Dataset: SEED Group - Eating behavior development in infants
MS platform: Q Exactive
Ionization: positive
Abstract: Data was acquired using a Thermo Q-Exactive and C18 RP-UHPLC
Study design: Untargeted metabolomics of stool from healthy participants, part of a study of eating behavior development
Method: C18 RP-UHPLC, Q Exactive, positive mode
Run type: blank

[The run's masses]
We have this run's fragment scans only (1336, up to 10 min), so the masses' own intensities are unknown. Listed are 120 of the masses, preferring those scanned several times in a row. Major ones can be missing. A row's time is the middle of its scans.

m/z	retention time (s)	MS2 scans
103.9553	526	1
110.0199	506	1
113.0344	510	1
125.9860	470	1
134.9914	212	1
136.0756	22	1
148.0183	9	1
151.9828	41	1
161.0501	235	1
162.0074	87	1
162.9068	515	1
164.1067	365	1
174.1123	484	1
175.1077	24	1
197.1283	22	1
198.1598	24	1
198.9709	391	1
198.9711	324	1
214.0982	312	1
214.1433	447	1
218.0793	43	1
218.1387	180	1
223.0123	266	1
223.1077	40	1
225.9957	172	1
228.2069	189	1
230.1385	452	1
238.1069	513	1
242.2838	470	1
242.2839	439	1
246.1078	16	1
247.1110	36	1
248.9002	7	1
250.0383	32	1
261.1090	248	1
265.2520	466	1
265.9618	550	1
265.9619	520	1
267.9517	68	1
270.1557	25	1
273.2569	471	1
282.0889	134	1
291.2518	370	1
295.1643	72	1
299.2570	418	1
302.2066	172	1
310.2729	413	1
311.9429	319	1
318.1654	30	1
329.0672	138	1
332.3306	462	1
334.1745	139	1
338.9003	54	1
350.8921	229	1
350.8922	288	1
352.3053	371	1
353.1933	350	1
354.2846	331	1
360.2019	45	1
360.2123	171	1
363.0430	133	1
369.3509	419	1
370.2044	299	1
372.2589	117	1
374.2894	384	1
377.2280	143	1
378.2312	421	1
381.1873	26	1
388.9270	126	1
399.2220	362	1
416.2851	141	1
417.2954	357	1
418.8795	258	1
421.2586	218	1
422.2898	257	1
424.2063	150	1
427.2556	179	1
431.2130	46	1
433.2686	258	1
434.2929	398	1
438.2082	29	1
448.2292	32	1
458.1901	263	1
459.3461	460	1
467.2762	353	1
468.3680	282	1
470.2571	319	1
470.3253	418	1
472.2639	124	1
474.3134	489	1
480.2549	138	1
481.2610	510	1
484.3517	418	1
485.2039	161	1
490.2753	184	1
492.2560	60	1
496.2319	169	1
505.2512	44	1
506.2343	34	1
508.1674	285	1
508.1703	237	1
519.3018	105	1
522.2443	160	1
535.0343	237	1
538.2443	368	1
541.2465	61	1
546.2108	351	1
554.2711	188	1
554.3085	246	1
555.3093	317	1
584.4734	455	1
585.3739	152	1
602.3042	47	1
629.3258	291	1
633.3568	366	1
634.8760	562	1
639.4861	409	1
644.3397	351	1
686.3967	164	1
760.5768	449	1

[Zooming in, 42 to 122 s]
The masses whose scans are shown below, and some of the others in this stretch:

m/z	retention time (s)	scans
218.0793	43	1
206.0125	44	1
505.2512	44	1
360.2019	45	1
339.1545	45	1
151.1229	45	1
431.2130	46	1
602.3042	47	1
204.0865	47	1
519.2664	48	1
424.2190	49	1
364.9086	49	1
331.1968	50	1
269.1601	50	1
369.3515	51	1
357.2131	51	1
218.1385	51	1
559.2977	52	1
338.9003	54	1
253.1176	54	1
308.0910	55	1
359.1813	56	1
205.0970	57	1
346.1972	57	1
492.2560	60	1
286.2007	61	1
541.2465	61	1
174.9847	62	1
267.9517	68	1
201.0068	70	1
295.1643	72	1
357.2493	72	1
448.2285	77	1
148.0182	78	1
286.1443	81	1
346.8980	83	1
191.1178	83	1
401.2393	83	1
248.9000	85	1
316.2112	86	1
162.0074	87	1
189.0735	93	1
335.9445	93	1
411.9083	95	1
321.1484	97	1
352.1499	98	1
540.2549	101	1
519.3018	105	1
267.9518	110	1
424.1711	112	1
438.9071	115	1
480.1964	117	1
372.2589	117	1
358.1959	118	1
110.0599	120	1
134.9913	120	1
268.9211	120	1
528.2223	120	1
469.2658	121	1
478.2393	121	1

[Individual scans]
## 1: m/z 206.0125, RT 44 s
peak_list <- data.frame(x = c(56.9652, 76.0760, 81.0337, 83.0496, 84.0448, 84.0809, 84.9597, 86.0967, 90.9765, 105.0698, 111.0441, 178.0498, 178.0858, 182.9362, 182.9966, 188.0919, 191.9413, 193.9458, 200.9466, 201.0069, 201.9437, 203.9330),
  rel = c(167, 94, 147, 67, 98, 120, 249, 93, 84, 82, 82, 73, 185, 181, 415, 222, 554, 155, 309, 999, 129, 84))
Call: Low-mass fragments fit 111.0441 C6H7O2+, 84.0448 C4H6NO+, 83.0496 C5H7O+, 81.0337 C5H5O+. No confident formula. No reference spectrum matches.

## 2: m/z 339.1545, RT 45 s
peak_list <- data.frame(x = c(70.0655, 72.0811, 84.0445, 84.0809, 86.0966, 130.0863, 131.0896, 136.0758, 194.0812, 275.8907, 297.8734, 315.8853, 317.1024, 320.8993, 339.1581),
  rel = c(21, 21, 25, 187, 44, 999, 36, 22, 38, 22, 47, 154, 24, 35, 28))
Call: Likely formula C16H22N2O6 ([M+H]+, ion C16H23N2O6+). (p = 0.96). Likely class: Carboxylic acids and derivatives.
Annotated peaks: 339.1581: precursor | 130.0863: C6H12NO2+ | 86.0966: C5H12N+ | 84.0809: C5H10N+

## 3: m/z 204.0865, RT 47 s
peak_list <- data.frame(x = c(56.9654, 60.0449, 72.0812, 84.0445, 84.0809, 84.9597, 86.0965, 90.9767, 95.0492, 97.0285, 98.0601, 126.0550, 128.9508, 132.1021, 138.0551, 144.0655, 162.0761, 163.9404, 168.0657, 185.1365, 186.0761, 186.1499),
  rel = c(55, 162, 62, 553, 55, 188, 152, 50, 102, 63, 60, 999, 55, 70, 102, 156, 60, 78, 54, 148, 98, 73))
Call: Ion formula C8H14NO5+; adduct and structure open. (p = 1.00).
Annotated peaks: 186.0761: C8H12NO4+ (loss of H2O) | 168.0657: C8H10NO3+ (loss of 2 H2O) | 162.0761: C6H12NO4+ (loss of C2H2O) | 144.0655: C6H10NO3+ (loss of C2H4O2) | 138.0551: C7H8NO2+ | 132.1021: C6H14NO2+ (loss of C2O3) | 126.0550: C6H8NO2+ (loss of C2H6O3) | 98.0601: C5H8NO+ (loss of C3H6O4) | 97.0285: C5H5O2+ (loss of C3H9NO3) | 95.0492: C6H7O+ (loss of C2H7NO4) | 86.0965: C5H12N+ (loss of C3H2O5) | 84.0809: C5H10N+ (loss of C3H4O5) | 84.0445: C4H6NO+ (loss of C4H8O4) | 72.0812: C4H10N+ (loss of C4H4O5) | 60.0449: C2H6NO+ (loss of C6H8O4)

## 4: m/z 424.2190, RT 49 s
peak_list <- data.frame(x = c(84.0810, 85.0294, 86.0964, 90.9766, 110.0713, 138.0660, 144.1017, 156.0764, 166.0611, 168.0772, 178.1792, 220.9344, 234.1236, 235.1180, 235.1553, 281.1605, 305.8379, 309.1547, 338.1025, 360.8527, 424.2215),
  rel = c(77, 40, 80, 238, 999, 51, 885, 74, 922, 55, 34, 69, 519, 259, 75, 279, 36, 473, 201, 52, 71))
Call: Likely formula C19H29N5O6 ([M+H]+, ion C19H30N5O6+). (p = 0.95).
Annotated peaks: 424.2215: precursor | 309.1547: C14H21N4O4+ (loss of C5H9NO2) | 281.1605: C13H21N4O3+ (loss of C6H9NO3) | 235.1553: C12H19N4O+ (loss of C7H11NO5) | 234.1236: C12H16N3O2+ (loss of C7H14N2O4) | 168.0772: C7H10N3O2+ | 166.0611: C7H8N3O2+ | 156.0764: C6H10N3O2+ | 144.1017: C7H14NO2+ | 138.0660: C6H8N3O+ | 110.0713: C5H8N3+ | 86.0964: C5H12N+ | 84.0810: C5H10N+

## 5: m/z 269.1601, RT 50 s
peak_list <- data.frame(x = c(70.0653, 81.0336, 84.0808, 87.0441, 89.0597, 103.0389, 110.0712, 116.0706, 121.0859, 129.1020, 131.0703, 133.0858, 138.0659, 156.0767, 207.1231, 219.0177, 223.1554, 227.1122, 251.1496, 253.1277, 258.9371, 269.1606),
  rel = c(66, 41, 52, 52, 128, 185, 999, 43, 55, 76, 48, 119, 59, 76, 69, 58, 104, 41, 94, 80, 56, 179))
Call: Formula C12H20N4O3, ion [M+H]+. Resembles Histidinyl-Isoleucine ([nH]1cnc(CC(N)C(=O)NC(C(=O)O)C(C)CC)c1) but not peak for peak; possibly an isomer. Could also be Histidinyl-Leucine (CC(C)CC(NC(=O)C(N)Cc1c[nH]cn1)C(=O)O).
Annotated peaks: 269.1606: precursor | 251.1496: C12H19N4O2+ (loss of H2O) | 223.1554: C11H19N4O+ (loss of CH2O2) | 156.0767: C6H10N3O2+ (loss of C6H11NO) | 138.0659: C6H8N3O+ (loss of C6H13NO2) | 110.0712: C5H8N3+ (loss of C7H13NO3) | 103.0389: C4H7O3+ (loss of C8H14N4) | 84.0808: C5H10N+ (loss of C7H11N3O3) | 70.0653: C4H8N+ (loss of C8H13N3O3)

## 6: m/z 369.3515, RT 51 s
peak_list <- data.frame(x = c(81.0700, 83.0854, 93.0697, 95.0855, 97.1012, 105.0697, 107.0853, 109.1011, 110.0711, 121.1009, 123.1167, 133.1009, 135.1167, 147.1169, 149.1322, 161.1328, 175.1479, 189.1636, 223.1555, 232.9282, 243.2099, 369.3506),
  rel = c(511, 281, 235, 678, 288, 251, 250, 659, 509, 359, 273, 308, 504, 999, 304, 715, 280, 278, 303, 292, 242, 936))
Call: Level 4: C27H45+.
Annotated peaks: 369.3506: precursor | 243.2099: C18H27+ (loss of C9H18) | 189.1636: C14H21+ (loss of C13H24) | 175.1479: C13H19+ (loss of C14H26) | 161.1328: C12H17+ | 149.1322: C11H17+ | 147.1169: C11H15+ | 135.1167: C10H15+ | 133.1009: C10H13+ | 123.1167: C9H15+ | 121.1009: C9H13+ | 109.1011: C8H13+ | 107.0853: C8H11+ | 105.0697: C8H9+ | 97.1012: C7H13+ | 95.0855: C7H11+ | 93.0697: C7H9+ | 83.0854: C6H11+ | 81.0700: C6H9+

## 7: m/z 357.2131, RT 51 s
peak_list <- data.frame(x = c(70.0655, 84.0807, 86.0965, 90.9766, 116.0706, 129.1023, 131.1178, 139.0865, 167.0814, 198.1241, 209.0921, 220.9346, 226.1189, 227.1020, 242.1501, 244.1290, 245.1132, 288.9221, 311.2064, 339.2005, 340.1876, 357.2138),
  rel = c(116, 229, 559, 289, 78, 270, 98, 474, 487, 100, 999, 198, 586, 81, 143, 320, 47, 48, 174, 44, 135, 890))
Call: Ion formula C16H29N4O5+; adduct and structure open. (p = 0.99). Likely class: Carboxylic acids and derivatives.
Annotated peaks: 357.2138: precursor | 340.1876: C16H26N3O5+ (loss of NH3) | 311.2064: C15H27N4O3+ (loss of CH2O2) | 245.1132: C10H17N2O5+ (loss of C6H12N2) | 244.1290: C10H18N3O4+ (loss of C6H11NO) | 242.1501: C11H20N3O3+ (loss of C5H9NO2) | 227.1020: C10H15N2O4+ (loss of C6H14N2O) | 226.1189: C10H16N3O3+ (loss of C6H13NO2) | 209.0921: C10H13N2O3+ (loss of C6H16N2O2) | 198.1241: C9H16N3O2+ (loss of C7H13NO3) | 167.0814: C8H11N2O2+ (loss of C8H18N2O3) | 139.0865: C7H11N2O+ | 131.1178: C6H15N2O+ | 129.1023: C6H13N2O+ | 116.0706: C5H10NO2+ | 86.0965: C5H12N+ | 84.0807: C5H10N+ | 70.0655: C4H8N+

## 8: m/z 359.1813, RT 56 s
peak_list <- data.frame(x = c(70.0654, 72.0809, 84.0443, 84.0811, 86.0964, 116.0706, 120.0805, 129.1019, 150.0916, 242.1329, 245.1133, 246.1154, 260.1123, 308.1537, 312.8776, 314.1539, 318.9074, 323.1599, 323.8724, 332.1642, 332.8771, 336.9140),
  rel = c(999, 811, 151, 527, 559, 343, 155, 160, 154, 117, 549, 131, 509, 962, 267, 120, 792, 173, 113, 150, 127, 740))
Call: Losses from the precursor: 2 H2O to 323.1599. Low-mass fragments fit 150.0916 C9H12NO+, 120.0805 C8H10N+, 116.0706 C5H10NO2+, 86.0964 C5H12N+, 84.0811 C5H10N+, 84.0443 C4H6NO+, 72.0809 C4H10N+, 70.0654 C4H8N+. Possible markers: 120.0805 (phenylalanine immonium), 86.0964 (leucine or isoleucine immonium), 84.0811 (lysine or pipecolate immonium). No confident formula. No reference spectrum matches.

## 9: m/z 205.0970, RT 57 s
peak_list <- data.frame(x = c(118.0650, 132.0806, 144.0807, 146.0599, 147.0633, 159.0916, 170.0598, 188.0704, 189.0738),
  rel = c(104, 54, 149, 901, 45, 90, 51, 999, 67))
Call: Level 2: Tryptophan | C11H12N2O2 | [M+H]+ | NC(Cc1c[nH]c2ccccc12)C(=O)O Alternative with the same formula: O=C(O)CNCc1c[nH]c2ccccc12.
Annotated peaks: 188.0704: C11H10NO2+ (loss of NH3) | 170.0598: C11H8NO+ (loss of H2O + NH3) | 159.0916: C10H11N2+ (loss of CH2O2) | 146.0599: C9H8NO+ (loss of C2H5NO) | 144.0807: C10H10N+ (loss of CH3NO2) | 132.0806: C9H10N+ (loss of C2H3NO2) | 118.0650: C8H8N+ (loss of C3H5NO2)

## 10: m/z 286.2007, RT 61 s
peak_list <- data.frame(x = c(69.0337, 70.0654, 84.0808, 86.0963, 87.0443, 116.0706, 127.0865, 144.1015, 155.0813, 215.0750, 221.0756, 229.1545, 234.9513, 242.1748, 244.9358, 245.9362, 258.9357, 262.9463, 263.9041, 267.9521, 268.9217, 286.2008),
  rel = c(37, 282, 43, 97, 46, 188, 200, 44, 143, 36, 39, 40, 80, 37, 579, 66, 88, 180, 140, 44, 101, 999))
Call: Low-mass fragments fit 116.0706 C5H10NO2+, 87.0443 C4H7O2+, 86.0963 C5H12N+, 84.0808 C5H10N+, 70.0654 C4H8N+, 69.0337 C4H5O+. Possible markers: 86.0963 (leucine or isoleucine immonium), 70.0654 (proline immonium). No confident formula. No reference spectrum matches.

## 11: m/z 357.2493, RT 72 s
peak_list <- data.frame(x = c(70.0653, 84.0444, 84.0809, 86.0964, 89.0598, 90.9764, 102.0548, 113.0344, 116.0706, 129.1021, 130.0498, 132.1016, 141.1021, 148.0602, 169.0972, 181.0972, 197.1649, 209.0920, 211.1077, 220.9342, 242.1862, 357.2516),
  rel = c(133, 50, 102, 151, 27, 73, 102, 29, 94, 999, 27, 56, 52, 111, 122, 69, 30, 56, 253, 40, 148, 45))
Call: Likely formula C17H32N4O4 ([M+H]+, ion C17H33N4O4+). (p = 0.93).
Annotated peaks: 357.2516: precursor | 242.1862: C12H24N3O2+ (loss of C5H9NO2) | 211.1077: C10H15N2O3+ (loss of C7H18N2O) | 181.0972: C9H13N2O2+ (loss of C8H20N2O2) | 169.0972: C8H13N2O2+ (loss of C9H20N2O2) | 148.0602: C5H10NO4+ | 141.1021: C7H13N2O+ | 132.1016: C6H14NO2+ | 129.1021: C6H13N2O+ | 116.0706: C5H10NO2+ | 102.0548: C4H8NO2+ | 86.0964: C5H12N+ | 84.0809: C5H10N+ | 84.0444: C4H6NO+ | 70.0653: C4H8N+

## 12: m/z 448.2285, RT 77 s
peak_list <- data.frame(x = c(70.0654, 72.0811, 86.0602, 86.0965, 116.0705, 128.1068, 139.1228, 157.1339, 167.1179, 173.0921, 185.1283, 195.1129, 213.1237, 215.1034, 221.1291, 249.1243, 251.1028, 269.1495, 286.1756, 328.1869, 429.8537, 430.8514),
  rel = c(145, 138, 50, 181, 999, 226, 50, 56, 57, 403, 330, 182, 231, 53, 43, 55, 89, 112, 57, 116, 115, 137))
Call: Likely formula C19H33N3O9 ([M+H]+, ion C19H34N3O9+). (p = 0.92).
Annotated peaks: 328.1869: C15H26N3O5+ (loss of C4H8O4) | 286.1756: C13H24N3O4+ (loss of C6H10O5) | 269.1495: C13H21N2O4+ (loss of C6H13NO5) | 221.1291: C12H17N2O2+ | 215.1034: C9H15N2O4+ | 213.1237: C10H17N2O3+ | 195.1129: C10H15N2O2+ | 185.1283: C9H17N2O2+ | 173.0921: C7H13N2O3+ | 167.1179: C9H15N2O+ | 157.1339: C8H17N2O+ | 139.1228: C8H15N2+ | 128.1068: C7H14NO+ | 116.0705: C5H10NO2+ | 86.0965: C5H12N+ | 86.0602: C4H8NO+ | 72.0811: C4H10N+ | 70.0654: C4H8N+

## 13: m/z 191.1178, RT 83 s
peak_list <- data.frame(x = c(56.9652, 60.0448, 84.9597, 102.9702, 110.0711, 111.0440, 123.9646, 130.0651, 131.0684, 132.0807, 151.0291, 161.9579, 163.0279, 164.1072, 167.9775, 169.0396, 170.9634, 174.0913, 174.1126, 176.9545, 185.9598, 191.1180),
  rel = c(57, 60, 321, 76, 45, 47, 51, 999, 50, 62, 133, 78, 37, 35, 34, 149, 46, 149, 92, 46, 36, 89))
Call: Ion formula C11H15N2O+; adduct and structure open. (p = 1.00).
Annotated peaks: 191.1180: precursor | 174.0913: C11H12NO+ (loss of NH3) | 132.0807: C9H10N+ (loss of C2H5NO) | 130.0651: C9H8N+ (loss of C2H7NO) | 60.0448: C2H6NO+ (loss of C9H9N)

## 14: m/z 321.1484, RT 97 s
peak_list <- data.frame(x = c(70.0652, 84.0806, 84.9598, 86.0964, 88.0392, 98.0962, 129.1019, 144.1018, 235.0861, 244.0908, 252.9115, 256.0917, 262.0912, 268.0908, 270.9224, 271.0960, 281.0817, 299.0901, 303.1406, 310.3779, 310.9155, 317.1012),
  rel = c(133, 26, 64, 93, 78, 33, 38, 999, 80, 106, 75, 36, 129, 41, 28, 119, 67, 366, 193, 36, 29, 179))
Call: Low-mass fragments fit 144.1018 C7H14NO2+, 88.0392 C3H6NO2+, 86.0964 C5H12N+, 70.0652 C4H8N+. No confident formula. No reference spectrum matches.

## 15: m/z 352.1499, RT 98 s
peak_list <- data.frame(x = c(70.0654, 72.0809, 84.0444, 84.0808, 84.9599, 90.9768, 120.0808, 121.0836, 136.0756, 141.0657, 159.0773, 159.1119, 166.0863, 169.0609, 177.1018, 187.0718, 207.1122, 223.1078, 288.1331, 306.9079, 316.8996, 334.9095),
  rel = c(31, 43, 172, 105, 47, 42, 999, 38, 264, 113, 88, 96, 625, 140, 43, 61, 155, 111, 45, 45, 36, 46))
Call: Likely Glu-Gly-Phe, NC(CCC(=O)O)C(=O)NCC(=O)NC(Cc1ccccc1)C(=O)O or a close isomer (C16H21N3O6, [M+H]+). (p = 0.74).
Annotated peaks: 288.1331: C15H18N3O3+ (loss of CH2O2 + H2O) | 223.1078: C11H15N2O3+ (loss of C5H7NO3) | 207.1122: C11H15N2O2+ (loss of C5H7NO4) | 187.0718: C7H11N2O4+ (loss of C9H11NO2) | 177.1018: C10H13N2O+ (loss of C6H9NO5) | 169.0609: C7H9N2O3+ (loss of C9H13NO3) | 166.0863: C9H12NO2+ (loss of C7H10N2O4) | 159.1119: C7H15N2O2+ (loss of C9H7NO4) | 159.0773: C6H11N2O3+ (loss of C10H11NO3) | 141.0657: C6H9N2O2+ | 136.0756: C8H10NO+ | 120.0808: C8H10N+ | 84.0808: C5H10N+ | 84.0444: C4H6NO+ | 72.0809: C4H10N+

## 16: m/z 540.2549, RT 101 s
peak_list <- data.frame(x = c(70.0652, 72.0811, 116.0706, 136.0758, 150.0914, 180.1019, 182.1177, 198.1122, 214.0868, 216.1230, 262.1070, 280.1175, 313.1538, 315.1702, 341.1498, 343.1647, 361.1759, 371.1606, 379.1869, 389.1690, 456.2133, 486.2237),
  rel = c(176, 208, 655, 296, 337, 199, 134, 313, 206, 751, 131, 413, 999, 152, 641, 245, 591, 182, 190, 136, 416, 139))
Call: Likely formula C25H37N3O10 ([M+H]+, ion C25H38N3O10+). (p = 0.90).
Annotated peaks: 486.2237: C25H32N3O7+ (loss of 3 H2O) | 456.2133: C24H30N3O6+ | 389.1690: C20H25N2O6+ (loss of C5H13NO4) | 379.1869: C19H27N2O6+ (loss of C6H11NO4) | 361.1759: C19H25N2O5+ (loss of C6H13NO5) | 343.1647: C19H23N2O4+ (loss of C6H15NO6) | 315.1702: C18H23N2O3+ | 313.1538: C18H21N2O3+ | 280.1175: C14H18NO5+ | 262.1070: C14H16NO4+ | 216.1230: C10H18NO4+ | 214.0868: C13H12NO2+ | 198.1122: C10H16NO3+ | 182.1177: C10H16NO2+ | 180.1019: C10H14NO2+ | 150.0914: C9H12NO+ | 136.0758: C8H10NO+ | 116.0706: C5H10NO2+ | 72.0811: C4H10N+ | 70.0652: C4H8N+
Possible structures for C25H37N3O10 [M+H]+ (probability): CC(C)C(NCC(=O)C(O)C(O)C(O)CO)C(=O)NC(Cc1ccc(O)cc1)C(=O)N1CCCC1C(=O)O (in silico), p=11% | CC(C)C(NC(=O)C(Cc1ccc(O)cc1)NCC(=O)C(O)C(O)C(O)CO)C(=O)N1CCCC1C(=O)O (in silico), p=6% | other, p=83%

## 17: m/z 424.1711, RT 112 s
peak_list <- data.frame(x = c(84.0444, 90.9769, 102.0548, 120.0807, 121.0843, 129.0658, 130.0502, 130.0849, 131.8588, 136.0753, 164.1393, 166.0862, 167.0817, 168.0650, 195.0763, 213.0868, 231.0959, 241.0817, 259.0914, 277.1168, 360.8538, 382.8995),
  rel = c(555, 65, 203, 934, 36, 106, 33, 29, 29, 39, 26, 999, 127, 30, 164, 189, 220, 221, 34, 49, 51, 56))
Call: [M+H]+ of C19H25N3O8; a weak lead is Glu-Glu-Phe, NC(CCC(=O)O)C(=O)NC(CCC(=O)O)C(=O)NC(Cc1ccccc1)C(=O)O or something close to it. (p = 0.68).
Annotated peaks: 277.1168: C14H17N2O4+ (loss of C5H9NO4) | 241.0817: C10H13N2O5+ (loss of C9H13NO3) | 213.0868: C9H13N2O4+ | 195.0763: C9H11N2O3+ | 167.0817: C8H11N2O2+ | 166.0862: C9H12NO2+ | 129.0658: C5H9N2O2+ | 120.0807: C8H10N+ | 102.0548: C4H8NO2+ | 84.0444: C4H6NO+

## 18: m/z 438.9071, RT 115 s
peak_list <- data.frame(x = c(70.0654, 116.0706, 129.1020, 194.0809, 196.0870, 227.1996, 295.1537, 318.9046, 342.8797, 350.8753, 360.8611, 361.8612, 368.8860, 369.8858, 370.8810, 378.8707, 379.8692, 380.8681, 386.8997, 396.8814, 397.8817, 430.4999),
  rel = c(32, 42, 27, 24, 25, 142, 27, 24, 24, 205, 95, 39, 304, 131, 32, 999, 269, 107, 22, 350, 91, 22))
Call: Reads as inorganic or metal-containing ion. (p = 0.65)

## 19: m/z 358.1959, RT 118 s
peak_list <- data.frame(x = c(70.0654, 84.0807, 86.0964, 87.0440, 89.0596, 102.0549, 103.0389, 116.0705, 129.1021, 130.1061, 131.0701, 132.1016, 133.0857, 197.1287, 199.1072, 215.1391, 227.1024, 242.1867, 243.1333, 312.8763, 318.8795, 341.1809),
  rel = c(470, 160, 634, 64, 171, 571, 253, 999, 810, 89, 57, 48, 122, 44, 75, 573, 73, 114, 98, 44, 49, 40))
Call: [M+H]+ of C16H27N3O6; a weak lead is Ile-Glu-Pro, CCC(C)C(N)C(=O)NC(CCC(=O)O)C(=O)N1CCCC1C(=O)O or something close to it. (p = 0.52).
Annotated peaks: 243.1333: C11H19N2O4+ (loss of C5H9NO2) | 242.1867: C12H24N3O2+ (loss of C4H4O4) | 227.1024: C10H15N2O4+ (loss of C6H13NO2) | 215.1391: C10H19N2O3+ (loss of C6H9NO3) | 199.1072: C9H15N2O3+ (loss of C7H13NO3) | 197.1287: C10H17N2O2+ (loss of C6H11NO4) | 133.0857: C6H13O3+ | 132.1016: C6H14NO2+ | 131.0701: C6H11O3+ | 129.1021: C6H13N2O+ | 116.0705: C5H10NO2+ | 103.0389: C4H7O3+ | 102.0549: C4H8NO2+ | 89.0596: C4H9O2+ | 87.0440: C4H7O2+ | 86.0964: C5H12N+ | 84.0807: C5H10N+ | 70.0654: C4H8N+
Possible structures for C16H27N3O6 [M+H]+ (probability): Ile-Glu-Pro, CCC(C)C(N)C(=O)NC(CCC(=O)O)C(=O)N1CCCC1C(=O)O, p=26% | Leu-Glu-Pro, CC(C)CC(N)C(=O)NC(CCC(=O)O)C(=O)N1CCCC1C(=O)O, p=8% | other, p=66%

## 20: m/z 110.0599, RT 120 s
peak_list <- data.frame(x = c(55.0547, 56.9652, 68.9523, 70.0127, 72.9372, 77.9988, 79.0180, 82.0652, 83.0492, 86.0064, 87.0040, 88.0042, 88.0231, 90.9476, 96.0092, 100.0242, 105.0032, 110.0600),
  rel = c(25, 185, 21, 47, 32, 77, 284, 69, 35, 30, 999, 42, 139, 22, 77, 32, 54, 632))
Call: Ion formula C6H8NO+; adduct and structure open. Possibly formed in the source. Some main peaks are unassigned, so the spectrum may be mixed.

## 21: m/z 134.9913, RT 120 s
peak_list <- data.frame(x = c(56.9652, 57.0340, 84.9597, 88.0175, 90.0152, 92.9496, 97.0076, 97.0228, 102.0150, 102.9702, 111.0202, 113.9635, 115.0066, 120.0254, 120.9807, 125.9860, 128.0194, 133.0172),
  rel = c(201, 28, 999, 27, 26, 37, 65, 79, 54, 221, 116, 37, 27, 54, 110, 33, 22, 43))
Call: Reads as inorganic or metal-containing ion. A better scan would help confirm this. (p = 0.78)

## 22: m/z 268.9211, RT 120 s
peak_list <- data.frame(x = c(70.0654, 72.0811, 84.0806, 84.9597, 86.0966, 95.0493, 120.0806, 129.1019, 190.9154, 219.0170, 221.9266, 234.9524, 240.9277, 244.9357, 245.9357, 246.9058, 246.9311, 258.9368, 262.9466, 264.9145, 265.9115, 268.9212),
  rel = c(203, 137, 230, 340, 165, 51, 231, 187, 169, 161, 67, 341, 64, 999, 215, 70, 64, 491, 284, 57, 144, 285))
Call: Reads as inorganic or metal-containing ion. (p = 0.80)

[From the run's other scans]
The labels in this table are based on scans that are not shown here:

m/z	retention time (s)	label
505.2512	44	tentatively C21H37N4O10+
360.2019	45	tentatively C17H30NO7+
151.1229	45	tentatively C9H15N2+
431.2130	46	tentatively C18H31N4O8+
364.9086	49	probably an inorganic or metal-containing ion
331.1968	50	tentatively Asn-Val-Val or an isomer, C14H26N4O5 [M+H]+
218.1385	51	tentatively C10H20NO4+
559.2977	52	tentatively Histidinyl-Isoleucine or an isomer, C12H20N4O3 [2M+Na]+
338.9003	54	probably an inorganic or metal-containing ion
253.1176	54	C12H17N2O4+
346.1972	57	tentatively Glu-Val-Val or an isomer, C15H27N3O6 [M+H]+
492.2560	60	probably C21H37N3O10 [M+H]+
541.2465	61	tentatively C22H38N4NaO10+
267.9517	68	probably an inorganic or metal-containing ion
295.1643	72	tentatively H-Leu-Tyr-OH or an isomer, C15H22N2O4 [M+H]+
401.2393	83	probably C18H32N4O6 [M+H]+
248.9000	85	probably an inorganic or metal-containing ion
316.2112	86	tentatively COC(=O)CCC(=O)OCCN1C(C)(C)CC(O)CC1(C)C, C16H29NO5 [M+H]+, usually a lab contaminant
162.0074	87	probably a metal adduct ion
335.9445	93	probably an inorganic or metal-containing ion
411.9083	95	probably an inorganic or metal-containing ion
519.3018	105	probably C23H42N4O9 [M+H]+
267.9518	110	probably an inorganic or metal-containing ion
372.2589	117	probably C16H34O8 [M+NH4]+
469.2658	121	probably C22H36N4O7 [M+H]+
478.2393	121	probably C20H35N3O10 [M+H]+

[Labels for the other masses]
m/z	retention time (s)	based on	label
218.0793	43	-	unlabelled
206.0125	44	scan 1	unlabelled
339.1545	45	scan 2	probably C16H22N2O6 [M+H]+
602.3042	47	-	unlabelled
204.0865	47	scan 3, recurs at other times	C8H14NO5+ (perhaps background, or a peak's tail)
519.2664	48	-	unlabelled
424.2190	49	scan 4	probably C19H29N5O6 [M+H]+
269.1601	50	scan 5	tentatively Histidinyl-Isoleucine or an isomer, C12H20N4O3 [M+H]+
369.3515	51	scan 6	C27H45+
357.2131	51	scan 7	C16H29N4O5+
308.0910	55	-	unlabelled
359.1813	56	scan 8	unlabelled
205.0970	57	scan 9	putatively Tryptophan or an isomer, C11H12N2O2 [M+H]+
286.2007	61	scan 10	unlabelled
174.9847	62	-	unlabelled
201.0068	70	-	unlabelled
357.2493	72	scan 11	probably C17H32N4O4 [M+H]+
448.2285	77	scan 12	probably C19H33N3O9 [M+H]+
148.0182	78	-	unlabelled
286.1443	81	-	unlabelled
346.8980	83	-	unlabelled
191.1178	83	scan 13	C11H15N2O+
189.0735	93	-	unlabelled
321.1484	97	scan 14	unlabelled
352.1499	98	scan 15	likely Glu-Gly-Phe or an isomer, C16H21N3O6 [M+H]+
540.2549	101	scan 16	probably C25H37N3O10 [M+H]+
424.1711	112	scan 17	tentatively Glu-Glu-Phe or an isomer, C19H25N3O8 [M+H]+
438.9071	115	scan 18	probably an inorganic or metal-containing ion
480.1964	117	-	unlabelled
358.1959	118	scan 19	tentatively Ile-Glu-Pro or an isomer, C16H27N3O6 [M+H]+
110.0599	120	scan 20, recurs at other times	probably C6H8NO+ (the spectrum may be mixed) (perhaps background, or a peak's tail)
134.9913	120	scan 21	probably an inorganic or metal-containing ion
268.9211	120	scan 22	probably an inorganic or metal-containing ion
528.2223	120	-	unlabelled